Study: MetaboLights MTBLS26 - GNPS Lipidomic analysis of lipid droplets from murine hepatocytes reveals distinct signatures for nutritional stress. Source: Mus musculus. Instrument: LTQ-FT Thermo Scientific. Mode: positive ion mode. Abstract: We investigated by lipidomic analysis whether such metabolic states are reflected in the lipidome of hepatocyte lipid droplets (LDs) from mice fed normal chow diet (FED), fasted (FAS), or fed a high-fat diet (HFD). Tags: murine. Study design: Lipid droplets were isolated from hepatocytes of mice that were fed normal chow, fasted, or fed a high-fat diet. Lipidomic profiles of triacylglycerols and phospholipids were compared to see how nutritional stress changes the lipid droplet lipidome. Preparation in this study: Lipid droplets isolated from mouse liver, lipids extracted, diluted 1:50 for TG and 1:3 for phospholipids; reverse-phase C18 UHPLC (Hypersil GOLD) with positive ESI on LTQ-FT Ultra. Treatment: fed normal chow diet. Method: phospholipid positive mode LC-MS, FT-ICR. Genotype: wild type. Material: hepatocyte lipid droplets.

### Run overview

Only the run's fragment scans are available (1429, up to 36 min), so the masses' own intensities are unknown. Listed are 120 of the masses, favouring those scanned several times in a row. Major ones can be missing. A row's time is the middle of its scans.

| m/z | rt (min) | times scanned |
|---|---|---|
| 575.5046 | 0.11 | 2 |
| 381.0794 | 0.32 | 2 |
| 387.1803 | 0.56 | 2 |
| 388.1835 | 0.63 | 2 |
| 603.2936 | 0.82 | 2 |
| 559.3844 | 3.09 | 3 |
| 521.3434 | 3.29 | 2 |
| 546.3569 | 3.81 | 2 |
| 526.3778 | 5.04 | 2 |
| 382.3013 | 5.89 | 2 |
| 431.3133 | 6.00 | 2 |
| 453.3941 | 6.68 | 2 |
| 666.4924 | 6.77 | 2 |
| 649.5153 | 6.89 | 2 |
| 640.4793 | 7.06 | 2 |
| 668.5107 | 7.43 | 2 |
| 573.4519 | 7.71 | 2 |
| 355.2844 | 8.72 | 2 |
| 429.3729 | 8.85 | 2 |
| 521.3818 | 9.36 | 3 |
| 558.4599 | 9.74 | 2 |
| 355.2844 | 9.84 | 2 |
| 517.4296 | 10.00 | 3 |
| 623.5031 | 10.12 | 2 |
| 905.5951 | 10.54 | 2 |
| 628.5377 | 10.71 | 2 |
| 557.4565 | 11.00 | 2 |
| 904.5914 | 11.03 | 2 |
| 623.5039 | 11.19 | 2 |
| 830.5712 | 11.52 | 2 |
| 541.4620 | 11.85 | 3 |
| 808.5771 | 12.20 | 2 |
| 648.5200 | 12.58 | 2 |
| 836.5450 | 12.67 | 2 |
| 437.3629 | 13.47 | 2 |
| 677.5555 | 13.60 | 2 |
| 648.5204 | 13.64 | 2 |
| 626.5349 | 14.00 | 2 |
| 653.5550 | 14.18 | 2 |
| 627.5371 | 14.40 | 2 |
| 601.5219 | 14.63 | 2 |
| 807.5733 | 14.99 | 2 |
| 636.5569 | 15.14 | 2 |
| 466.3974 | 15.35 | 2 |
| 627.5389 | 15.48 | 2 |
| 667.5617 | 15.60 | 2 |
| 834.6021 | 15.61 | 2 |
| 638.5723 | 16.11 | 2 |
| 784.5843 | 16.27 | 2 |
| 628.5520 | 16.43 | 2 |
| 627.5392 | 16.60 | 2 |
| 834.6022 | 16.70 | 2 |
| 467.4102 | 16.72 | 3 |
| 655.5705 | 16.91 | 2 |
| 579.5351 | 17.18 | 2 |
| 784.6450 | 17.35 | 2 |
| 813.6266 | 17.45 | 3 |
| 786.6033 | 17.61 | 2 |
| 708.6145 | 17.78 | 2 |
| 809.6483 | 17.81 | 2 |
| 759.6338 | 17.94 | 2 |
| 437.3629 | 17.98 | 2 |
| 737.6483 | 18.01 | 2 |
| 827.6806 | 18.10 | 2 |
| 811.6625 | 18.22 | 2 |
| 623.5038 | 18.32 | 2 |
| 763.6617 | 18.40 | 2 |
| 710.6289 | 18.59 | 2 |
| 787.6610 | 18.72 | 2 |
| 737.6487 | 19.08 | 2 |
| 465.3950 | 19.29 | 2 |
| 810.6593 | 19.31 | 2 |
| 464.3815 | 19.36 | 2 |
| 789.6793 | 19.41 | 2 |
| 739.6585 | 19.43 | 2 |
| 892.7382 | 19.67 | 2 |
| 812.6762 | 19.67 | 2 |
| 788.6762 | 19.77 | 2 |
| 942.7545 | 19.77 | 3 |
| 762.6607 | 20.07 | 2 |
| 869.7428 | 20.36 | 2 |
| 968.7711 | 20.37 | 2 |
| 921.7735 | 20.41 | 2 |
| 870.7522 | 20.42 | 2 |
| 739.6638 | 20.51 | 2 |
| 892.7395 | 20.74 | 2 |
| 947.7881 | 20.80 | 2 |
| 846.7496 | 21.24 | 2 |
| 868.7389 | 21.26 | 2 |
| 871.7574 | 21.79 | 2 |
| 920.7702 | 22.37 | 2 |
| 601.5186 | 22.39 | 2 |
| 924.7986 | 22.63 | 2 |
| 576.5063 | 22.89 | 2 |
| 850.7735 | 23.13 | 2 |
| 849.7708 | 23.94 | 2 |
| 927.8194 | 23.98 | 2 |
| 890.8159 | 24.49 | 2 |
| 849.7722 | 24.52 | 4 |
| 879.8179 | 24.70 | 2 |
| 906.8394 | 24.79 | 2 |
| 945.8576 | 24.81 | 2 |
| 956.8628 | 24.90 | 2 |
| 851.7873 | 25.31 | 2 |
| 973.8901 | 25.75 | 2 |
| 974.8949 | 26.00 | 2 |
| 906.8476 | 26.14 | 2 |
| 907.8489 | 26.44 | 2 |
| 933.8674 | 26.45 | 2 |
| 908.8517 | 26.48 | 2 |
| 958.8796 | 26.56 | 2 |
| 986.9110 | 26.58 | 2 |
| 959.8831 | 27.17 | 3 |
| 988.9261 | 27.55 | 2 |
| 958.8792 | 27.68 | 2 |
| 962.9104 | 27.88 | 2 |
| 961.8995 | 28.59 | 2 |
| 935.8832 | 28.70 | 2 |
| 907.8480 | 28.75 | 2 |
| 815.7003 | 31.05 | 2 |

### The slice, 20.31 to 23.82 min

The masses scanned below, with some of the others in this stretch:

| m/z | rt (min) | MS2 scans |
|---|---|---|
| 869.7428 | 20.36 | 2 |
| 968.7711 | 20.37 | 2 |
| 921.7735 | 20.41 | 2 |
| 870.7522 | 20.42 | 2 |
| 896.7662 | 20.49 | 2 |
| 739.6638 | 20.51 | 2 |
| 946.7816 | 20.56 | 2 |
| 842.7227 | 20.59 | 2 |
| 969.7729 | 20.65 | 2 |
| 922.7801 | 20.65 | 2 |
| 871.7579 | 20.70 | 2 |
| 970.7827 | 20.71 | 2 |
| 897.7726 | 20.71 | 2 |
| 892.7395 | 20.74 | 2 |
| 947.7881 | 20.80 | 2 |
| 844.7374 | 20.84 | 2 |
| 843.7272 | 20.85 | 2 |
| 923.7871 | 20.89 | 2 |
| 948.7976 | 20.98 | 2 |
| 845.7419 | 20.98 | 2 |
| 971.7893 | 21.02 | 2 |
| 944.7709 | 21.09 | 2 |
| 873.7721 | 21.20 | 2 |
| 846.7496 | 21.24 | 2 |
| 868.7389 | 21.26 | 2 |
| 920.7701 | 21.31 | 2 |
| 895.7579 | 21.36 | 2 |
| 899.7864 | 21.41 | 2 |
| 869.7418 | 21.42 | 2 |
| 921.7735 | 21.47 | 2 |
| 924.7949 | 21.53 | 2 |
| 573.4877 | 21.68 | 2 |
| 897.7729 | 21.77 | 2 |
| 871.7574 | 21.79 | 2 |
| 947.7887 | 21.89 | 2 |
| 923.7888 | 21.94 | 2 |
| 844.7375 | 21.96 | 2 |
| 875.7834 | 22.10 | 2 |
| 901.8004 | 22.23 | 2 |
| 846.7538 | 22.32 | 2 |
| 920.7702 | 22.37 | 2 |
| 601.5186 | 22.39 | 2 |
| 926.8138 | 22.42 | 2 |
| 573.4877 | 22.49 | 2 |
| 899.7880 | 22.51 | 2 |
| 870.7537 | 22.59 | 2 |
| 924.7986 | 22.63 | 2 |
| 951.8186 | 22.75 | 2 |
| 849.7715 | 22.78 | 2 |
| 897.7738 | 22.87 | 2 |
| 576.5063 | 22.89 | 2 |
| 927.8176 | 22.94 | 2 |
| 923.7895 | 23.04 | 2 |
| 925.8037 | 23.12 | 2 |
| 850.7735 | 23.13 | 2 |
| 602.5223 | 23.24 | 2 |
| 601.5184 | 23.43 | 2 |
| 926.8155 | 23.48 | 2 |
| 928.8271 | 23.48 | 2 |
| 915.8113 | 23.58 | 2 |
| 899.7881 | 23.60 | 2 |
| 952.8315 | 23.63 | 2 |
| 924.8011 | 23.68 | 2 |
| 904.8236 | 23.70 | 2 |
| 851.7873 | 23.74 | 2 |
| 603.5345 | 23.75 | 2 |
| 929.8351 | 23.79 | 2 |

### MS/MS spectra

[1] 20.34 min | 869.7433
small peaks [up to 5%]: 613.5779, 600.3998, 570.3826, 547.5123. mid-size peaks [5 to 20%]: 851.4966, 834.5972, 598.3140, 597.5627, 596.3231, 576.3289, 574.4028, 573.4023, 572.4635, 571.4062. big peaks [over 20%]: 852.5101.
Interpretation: Ion formula probably C55H98NO6+. What was isolated is the M+1 isotope of that ion.

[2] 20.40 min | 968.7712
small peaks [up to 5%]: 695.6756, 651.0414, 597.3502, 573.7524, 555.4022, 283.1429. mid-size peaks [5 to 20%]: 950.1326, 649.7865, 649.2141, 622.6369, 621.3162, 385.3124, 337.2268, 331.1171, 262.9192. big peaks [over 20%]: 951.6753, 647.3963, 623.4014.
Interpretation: Ion formula probably C63H102NO6+. Much of the strong signal is not assigned to this ion.

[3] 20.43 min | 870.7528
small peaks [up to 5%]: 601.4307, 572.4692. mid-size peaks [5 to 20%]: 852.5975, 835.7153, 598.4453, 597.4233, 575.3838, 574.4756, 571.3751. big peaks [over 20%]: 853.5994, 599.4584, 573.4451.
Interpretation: Ion formula probably C55H100NO6+. Much of the strong signal is not assigned to this ion.

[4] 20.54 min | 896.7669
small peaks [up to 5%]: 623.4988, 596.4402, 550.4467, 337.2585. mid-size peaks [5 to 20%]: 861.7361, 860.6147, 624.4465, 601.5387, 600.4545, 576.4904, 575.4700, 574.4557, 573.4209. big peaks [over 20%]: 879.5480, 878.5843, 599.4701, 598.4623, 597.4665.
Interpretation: Ion formula probably C57H102NO6+. Much of the strong signal is not assigned to this ion.

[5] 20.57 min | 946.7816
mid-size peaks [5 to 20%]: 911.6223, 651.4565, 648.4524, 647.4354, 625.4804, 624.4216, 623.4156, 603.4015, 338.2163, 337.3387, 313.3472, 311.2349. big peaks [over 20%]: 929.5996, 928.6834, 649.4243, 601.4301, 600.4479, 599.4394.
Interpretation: Ion formula probably C61H102NO6+. What was isolated is the M+2 isotope of that ion.

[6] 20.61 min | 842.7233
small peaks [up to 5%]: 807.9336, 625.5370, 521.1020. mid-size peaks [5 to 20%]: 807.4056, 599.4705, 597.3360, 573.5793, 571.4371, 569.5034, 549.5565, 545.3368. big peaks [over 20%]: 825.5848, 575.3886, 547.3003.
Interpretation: Ion formula probably C53H96NO6+. Much of the strong signal is not assigned to this ion.

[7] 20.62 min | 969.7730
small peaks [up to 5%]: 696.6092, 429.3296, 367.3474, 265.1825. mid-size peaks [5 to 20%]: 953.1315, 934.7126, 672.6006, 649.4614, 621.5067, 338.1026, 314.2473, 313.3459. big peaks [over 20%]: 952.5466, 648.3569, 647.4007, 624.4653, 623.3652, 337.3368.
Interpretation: Ion formula probably C63H102NO6+. What was isolated is the M+1 isotope of that ion.

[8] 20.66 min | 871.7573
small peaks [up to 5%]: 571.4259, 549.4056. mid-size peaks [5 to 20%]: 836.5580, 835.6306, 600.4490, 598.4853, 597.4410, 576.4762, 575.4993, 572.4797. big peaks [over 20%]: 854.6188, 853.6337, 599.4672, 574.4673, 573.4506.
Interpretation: Ion formula probably C55H100NO6+. What was isolated is the M+1 isotope of that ion.

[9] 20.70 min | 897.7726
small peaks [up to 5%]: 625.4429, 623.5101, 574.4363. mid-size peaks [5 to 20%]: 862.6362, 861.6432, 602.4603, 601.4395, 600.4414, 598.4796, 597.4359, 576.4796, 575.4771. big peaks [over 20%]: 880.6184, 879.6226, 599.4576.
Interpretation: Ion formula probably C57H102NO6+. What was isolated is the M+1 isotope of that ion.

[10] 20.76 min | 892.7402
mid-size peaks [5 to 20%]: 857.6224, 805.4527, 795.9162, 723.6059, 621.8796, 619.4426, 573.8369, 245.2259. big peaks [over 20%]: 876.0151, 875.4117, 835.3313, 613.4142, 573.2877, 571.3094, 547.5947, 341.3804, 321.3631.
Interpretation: Ion formula probably C57H98NO6+. Much of the strong signal is not assigned to this ion.

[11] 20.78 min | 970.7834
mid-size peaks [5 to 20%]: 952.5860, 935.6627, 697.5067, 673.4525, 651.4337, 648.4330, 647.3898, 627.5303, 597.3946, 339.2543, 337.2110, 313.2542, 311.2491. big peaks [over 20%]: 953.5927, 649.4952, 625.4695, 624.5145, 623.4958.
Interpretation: Ion formula probably C63H104NO6+.
Fragment ions: m/z 673.4525 C43H61O6+ | m/z 627.5303 C41H71O4+ | m/z 339.2543 C20H35O4+ | m/z 313.2542 C22H33O+

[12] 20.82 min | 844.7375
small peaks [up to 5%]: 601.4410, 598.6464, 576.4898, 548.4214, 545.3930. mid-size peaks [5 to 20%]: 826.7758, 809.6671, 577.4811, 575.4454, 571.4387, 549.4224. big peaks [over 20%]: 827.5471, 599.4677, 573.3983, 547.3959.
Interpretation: Ion formula probably C53H98NO6+. Much of the strong signal is not assigned to this ion.

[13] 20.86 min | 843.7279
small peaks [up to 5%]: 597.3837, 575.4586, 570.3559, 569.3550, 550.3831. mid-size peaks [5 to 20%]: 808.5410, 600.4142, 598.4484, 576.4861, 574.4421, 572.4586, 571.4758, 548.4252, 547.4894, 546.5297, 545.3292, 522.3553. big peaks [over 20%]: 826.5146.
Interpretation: Ion formula probably C53H96NO6+. What was isolated is the M+1 isotope of that ion.

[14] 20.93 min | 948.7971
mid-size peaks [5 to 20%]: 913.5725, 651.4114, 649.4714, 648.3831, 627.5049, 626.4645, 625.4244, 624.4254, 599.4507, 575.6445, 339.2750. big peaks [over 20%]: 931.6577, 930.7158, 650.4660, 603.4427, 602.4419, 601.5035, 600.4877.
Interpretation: Ion formula probably C61H106NO6+. Much of the strong signal is not assigned to this ion.

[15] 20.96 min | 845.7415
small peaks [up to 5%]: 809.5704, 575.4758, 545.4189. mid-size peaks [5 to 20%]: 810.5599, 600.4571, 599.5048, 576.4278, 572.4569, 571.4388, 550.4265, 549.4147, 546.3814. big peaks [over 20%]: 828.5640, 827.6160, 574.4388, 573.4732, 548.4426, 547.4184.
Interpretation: Ion formula probably C53H98NO6+. What was isolated is the M+1 isotope of that ion.

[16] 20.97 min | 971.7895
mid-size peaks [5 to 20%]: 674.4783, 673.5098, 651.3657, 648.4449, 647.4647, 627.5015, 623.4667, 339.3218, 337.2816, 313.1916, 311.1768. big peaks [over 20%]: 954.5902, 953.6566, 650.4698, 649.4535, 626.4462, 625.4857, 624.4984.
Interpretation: Ion formula probably C63H104NO6+. What was isolated is the M+1 isotope of that ion.

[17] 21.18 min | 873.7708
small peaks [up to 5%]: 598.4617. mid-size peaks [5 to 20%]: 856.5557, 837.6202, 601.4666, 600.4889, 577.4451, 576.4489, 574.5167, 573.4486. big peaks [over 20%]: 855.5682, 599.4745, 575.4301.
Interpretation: Ion formula probably C55H102NO6+. What was isolated is the M+1 isotope of that ion.

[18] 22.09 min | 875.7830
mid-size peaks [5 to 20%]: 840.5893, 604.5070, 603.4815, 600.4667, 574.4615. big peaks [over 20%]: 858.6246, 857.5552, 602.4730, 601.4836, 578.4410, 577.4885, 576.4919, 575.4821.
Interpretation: Ion formula probably C54H103N2O6+. This ion alone may not settle the call. Much of the strong signal is not assigned to this ion.

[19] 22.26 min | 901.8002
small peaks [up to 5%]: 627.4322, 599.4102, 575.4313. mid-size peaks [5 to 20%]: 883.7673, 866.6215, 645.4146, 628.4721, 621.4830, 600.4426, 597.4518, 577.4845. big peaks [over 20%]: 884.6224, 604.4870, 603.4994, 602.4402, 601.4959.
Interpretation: Ion formula probably C57H106NO6+. What was isolated is the M+1 isotope of that ion.

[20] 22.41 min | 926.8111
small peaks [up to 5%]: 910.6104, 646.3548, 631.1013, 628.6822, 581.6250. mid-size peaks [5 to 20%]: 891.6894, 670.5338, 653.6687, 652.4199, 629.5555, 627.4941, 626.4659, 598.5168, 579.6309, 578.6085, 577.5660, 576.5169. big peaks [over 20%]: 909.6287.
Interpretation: Ion formula probably C59H108NO6+. A better scan would help confirm this. Much of the strong signal is not assigned to this ion.

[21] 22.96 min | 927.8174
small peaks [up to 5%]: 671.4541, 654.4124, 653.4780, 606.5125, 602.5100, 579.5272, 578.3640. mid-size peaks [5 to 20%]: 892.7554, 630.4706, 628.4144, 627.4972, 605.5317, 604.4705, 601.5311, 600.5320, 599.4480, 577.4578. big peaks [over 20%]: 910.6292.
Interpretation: Ion formula probably C58H107N2O6+. This ion alone may not settle the call. Much of the strong signal is not assigned to this ion.

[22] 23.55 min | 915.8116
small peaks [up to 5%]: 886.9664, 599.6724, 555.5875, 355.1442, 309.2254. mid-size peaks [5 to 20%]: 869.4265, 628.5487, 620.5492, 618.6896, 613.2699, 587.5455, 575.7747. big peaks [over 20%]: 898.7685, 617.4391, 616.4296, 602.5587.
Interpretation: Ion formula probably C57H107N2O6+. This ion alone may not settle the call.

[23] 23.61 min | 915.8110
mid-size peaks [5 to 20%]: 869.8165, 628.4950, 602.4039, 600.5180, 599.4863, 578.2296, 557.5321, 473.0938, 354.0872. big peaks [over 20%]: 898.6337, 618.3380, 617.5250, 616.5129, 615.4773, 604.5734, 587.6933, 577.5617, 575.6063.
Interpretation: Ion formula probably C57H107N2O6+. This ion alone may not settle the call.

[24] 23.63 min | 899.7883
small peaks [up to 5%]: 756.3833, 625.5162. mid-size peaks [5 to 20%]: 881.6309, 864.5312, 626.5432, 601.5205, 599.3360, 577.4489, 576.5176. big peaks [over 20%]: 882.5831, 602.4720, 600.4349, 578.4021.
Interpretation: Ion formula probably C57H104NO6+. What was isolated is the M+1 isotope of that ion.

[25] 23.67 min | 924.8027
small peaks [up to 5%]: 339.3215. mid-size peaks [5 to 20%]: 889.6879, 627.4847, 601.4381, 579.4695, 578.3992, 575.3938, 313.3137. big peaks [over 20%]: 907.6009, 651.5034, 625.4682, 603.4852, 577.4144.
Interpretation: Ion formula probably C59H106NO6+. Much of the strong signal is not assigned to this ion.

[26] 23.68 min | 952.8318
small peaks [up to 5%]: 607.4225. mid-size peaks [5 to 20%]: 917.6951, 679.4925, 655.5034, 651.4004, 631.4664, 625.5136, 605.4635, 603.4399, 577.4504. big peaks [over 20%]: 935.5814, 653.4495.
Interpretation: Ion formula probably C61H110NO6+. Much of the strong signal is not assigned to this ion.

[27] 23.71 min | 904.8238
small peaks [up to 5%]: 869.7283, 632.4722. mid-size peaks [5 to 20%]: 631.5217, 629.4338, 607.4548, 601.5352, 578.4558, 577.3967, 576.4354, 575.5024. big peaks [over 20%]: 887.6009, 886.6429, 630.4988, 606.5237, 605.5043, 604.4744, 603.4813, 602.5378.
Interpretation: Ion formula probably C57H110NO6+. A better scan would help confirm this. Much of the strong signal is not assigned to this ion.

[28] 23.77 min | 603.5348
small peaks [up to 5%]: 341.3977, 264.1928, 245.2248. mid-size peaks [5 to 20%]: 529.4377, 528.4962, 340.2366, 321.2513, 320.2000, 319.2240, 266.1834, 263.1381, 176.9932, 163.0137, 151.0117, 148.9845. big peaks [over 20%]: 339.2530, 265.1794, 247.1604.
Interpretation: Ion formula probably C39H71O4+.
Fragment ions: m/z 339.2530 C20H35O4+ | m/z 319.2240 C20H31O3+ | m/z 265.1794 C16H25O3+ | m/z 245.2248 C18H29+

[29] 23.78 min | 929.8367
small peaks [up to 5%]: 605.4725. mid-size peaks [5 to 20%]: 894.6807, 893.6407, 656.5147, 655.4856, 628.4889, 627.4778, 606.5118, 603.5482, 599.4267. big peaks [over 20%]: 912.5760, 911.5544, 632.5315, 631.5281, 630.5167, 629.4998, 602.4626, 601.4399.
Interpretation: Ion formula probably C59H110NO6+. What was isolated is the M+1 isotope of that ion.

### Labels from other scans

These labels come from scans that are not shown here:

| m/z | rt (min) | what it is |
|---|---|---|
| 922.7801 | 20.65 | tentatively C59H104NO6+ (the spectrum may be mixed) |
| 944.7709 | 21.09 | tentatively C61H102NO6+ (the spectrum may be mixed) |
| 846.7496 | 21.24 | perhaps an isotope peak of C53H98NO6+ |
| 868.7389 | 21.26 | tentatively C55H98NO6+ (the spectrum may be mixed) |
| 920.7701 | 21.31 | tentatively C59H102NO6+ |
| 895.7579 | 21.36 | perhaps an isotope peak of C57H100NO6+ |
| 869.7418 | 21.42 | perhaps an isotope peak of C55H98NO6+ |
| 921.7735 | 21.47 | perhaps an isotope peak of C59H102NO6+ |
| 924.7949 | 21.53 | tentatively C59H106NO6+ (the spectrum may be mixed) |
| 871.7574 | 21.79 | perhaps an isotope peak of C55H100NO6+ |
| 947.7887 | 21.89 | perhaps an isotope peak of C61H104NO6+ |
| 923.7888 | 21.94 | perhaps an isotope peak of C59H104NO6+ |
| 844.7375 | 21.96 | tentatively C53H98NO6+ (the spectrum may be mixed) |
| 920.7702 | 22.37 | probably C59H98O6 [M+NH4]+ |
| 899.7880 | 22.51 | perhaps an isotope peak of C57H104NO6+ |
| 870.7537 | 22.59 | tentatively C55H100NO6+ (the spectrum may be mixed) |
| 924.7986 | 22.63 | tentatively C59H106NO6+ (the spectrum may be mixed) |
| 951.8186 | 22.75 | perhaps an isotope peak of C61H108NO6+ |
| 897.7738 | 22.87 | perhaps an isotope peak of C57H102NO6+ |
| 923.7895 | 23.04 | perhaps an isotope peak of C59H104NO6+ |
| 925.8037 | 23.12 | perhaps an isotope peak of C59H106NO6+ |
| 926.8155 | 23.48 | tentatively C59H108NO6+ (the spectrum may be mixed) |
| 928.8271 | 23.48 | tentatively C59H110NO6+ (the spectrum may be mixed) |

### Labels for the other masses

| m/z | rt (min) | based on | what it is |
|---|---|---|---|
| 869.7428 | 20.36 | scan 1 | perhaps an isotope peak of C55H98NO6+ |
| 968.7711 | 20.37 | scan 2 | tentatively C63H102NO6+ (the spectrum may be mixed) |
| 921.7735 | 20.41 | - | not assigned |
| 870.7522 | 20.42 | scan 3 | tentatively C55H100NO6+ (the spectrum may be mixed) |
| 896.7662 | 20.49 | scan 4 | tentatively C57H102NO6+ (the spectrum may be mixed) |
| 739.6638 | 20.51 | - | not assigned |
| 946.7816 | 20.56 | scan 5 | perhaps an isotope peak of C61H102NO6+ |
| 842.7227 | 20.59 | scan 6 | tentatively C53H96NO6+ (the spectrum may be mixed) |
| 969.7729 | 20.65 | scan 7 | perhaps an isotope peak of C63H102NO6+ |
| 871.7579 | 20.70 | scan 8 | perhaps an isotope peak of C55H100NO6+ |
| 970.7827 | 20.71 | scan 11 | tentatively C63H104NO6+ |
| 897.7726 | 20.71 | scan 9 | perhaps an isotope peak of C57H102NO6+ |
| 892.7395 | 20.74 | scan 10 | tentatively C57H98NO6+ (the spectrum may be mixed) |
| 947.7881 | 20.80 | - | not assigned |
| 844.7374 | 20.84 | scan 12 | tentatively C53H98NO6+ (the spectrum may be mixed) |
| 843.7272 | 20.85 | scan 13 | perhaps an isotope peak of C53H96NO6+ |
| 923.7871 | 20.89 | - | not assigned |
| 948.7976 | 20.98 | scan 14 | tentatively C61H106NO6+ (the spectrum may be mixed) |
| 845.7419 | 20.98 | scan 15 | perhaps an isotope peak of C53H98NO6+ |
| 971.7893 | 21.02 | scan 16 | perhaps an isotope peak of C63H104NO6+ |
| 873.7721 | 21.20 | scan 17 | perhaps an isotope peak of C55H102NO6+ |
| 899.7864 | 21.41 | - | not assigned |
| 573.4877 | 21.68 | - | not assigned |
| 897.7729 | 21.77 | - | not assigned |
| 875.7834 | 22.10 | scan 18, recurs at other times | tentatively C54H103N2O6+ (the spectrum may be mixed) (perhaps background, or a peak's tail) |
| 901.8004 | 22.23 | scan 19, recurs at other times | perhaps an isotope peak of C57H106NO6+ (perhaps background, or a peak's tail) |
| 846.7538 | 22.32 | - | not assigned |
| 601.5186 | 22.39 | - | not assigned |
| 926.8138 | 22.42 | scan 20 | tentatively C59H108NO6+ (the spectrum may be mixed) |
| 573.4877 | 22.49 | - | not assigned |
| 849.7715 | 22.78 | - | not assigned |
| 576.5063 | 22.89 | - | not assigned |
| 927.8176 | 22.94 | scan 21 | tentatively C58H107N2O6+ (the spectrum may be mixed) |
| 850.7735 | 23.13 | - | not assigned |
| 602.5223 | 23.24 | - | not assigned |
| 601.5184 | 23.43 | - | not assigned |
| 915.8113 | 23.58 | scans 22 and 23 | tentatively C57H107N2O6+ |
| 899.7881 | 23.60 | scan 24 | perhaps an isotope peak of C57H104NO6+ |
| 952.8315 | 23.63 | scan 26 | tentatively C61H110NO6+ (the spectrum may be mixed) |
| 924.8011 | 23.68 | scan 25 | tentatively C59H106NO6+ (the spectrum may be mixed) |
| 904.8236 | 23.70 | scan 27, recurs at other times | tentatively C57H110NO6+ (the spectrum may be mixed) (perhaps background, or a peak's tail) |
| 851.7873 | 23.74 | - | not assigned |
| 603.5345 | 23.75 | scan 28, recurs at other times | tentatively C39H71O4+ (perhaps background, or a peak's tail) |
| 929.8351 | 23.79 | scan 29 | perhaps an isotope peak of C59H110NO6+ |